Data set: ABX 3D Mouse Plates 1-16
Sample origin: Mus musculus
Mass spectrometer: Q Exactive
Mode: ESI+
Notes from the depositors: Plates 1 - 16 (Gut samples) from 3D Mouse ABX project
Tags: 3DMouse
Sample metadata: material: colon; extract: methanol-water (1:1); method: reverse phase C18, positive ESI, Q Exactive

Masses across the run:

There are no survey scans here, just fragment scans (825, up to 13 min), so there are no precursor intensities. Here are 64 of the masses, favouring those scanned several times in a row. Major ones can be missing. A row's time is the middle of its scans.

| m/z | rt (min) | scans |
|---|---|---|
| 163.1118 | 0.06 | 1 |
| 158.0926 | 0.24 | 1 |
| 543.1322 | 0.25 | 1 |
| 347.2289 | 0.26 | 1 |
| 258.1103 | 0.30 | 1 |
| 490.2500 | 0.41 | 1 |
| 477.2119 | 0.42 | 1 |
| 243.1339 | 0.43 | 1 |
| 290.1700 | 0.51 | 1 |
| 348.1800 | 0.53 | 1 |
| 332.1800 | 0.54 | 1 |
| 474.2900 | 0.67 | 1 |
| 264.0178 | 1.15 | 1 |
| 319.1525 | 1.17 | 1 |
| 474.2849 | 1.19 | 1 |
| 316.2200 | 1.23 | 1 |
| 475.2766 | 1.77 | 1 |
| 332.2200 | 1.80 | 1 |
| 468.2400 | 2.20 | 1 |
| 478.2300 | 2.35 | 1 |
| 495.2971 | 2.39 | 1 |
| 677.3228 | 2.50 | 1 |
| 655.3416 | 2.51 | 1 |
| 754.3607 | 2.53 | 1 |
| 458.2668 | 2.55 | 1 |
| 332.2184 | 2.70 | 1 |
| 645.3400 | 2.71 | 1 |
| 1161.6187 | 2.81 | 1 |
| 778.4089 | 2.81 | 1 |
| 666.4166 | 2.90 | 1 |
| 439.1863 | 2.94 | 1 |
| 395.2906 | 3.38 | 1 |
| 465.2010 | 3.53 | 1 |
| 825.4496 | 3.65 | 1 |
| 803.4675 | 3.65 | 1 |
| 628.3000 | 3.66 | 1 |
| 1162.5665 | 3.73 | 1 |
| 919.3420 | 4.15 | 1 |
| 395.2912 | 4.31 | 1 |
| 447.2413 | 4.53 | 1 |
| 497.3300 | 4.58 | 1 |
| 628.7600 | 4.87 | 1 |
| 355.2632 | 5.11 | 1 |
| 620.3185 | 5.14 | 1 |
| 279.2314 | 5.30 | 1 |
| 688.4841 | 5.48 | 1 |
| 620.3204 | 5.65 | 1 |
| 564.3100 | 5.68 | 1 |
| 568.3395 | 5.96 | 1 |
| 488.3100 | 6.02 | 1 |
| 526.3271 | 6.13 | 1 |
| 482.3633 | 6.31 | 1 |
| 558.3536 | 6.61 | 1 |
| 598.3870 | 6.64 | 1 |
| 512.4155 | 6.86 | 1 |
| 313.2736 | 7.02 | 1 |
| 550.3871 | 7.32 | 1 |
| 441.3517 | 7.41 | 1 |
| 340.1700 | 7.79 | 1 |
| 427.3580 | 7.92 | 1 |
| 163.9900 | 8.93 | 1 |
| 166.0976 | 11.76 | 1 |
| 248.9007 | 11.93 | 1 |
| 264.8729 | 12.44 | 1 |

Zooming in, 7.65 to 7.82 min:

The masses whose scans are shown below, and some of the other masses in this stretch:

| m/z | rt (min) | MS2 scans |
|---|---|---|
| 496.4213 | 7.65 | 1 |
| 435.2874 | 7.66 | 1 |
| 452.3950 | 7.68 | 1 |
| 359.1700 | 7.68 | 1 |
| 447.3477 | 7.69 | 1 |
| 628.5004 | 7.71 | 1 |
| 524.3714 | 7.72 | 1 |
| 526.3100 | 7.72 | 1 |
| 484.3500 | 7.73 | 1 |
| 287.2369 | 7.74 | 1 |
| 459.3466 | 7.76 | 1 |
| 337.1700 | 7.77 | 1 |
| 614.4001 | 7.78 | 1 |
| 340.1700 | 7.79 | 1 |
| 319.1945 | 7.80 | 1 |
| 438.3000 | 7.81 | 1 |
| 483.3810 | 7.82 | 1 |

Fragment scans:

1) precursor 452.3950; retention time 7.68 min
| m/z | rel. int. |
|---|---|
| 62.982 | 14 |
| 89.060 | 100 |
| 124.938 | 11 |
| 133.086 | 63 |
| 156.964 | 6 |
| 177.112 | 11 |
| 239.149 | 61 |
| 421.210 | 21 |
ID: C24H54NO6+; most likely C24H50O6 as [M+NH4]+. No structure assigned.
Peaks:
239.149 = C10H23O6+
Possible structures for C24H50O6 [M+NH4]+ (probability):
CCCCCCCCCCCCCCOCCOCCOCCOCCOCCO (0.47)
not listed (0.53)

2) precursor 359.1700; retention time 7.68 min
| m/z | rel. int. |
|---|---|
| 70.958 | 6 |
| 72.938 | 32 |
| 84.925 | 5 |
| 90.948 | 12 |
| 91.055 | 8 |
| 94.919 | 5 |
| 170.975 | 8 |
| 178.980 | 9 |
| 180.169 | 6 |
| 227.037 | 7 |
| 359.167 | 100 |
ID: Likely iron adduct ion: FeC17H35O2S+. This scan alone may not settle the call.

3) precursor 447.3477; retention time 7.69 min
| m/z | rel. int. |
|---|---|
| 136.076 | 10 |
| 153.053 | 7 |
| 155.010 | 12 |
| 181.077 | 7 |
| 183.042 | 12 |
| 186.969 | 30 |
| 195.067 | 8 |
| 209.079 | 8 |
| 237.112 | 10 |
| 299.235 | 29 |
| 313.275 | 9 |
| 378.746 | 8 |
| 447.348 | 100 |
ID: Best ion formula, uncertain: C28H47O4+. This scan alone may not settle the call.

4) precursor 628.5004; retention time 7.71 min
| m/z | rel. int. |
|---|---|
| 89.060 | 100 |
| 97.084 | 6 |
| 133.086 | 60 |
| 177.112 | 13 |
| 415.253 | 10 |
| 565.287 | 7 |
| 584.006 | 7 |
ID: Tentatively CCCCCCCCCCCCCCOCCOCCOCCOCCOCCOCCOCCOCCOCCO or a related isomer (C32H66O10, [M+NH4]+).
Peaks:
89.060 = C4H9O2+
133.086 = C6H13O3+
177.112 = C8H17O4+
415.253 = C18H39O10+

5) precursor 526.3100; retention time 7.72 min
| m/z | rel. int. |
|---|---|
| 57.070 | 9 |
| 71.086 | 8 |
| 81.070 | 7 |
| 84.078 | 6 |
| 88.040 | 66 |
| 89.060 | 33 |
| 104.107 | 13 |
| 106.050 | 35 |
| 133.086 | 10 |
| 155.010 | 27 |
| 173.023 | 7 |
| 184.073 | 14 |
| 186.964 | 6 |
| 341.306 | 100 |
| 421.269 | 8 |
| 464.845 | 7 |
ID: By mass alone: 106.050 C3H8NO3+, 104.107 C5H14NO+, 89.060 C4H9O2+, 88.040 C3H6NO2+, 81.070 C6H9+, 71.086 C5H11+, 57.070 C4H9+. Commonly read as 89.060 (polyethylene glycol unit), though other structures fit.

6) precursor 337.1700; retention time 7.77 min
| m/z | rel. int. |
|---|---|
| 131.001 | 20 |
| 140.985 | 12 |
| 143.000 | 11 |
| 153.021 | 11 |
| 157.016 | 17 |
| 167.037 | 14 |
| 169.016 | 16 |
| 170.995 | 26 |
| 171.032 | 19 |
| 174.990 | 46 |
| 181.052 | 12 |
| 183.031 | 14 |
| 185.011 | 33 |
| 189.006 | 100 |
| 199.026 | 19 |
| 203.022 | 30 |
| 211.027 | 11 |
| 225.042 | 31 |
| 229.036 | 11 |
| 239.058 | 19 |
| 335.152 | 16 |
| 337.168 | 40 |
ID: Likely nickel adduct ion: NiC15H35O2S+.

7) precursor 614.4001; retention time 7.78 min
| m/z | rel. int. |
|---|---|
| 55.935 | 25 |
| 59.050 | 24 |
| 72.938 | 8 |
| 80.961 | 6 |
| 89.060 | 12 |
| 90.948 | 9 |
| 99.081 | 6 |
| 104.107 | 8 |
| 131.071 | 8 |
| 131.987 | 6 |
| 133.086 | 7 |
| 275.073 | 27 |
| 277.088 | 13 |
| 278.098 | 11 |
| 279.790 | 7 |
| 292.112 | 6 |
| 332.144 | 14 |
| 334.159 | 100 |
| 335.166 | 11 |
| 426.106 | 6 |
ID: By mass alone: 131.071 C6H11O3+, 104.107 C5H14NO+, 99.081 C6H11O+, 89.060 C4H9O2+, 59.050 C3H7O+.

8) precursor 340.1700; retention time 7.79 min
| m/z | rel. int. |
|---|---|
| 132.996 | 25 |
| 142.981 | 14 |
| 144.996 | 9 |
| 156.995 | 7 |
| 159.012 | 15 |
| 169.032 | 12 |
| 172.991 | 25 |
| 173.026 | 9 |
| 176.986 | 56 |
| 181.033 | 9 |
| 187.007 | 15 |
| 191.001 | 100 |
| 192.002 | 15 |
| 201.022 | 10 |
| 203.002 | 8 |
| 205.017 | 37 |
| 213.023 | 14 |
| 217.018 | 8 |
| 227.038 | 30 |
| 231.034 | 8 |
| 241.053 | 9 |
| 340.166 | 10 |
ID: No annotation.

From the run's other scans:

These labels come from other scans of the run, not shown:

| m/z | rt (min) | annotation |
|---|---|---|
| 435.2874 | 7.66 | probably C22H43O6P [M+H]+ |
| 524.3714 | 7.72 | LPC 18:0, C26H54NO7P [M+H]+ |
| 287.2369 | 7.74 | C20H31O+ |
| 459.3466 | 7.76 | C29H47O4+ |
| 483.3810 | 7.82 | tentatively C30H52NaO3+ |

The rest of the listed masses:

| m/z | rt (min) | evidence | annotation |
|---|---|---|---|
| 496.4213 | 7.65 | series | likely a PEG-type polymer or detergent, one of a series with steps of C2H4O |
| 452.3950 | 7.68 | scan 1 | probably C24H50O6 [M+NH4]+, in a PEG-type series, so probably a contaminant |
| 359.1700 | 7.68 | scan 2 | probably an iron adduct ion |
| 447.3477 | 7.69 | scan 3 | tentatively C28H47O4+ |
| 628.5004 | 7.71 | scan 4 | tentatively CCCCCCCCCCCCCCOCCOCCOCCOCCOCCOCCOCCOCCOCCO or an isomer, C32H66O10 [M+NH4]+, usually a lab contaminant |
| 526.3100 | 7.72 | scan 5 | unknown |
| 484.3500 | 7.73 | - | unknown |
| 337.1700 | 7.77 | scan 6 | probably a nickel adduct ion |
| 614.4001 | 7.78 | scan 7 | unknown |
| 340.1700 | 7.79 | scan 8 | unknown |
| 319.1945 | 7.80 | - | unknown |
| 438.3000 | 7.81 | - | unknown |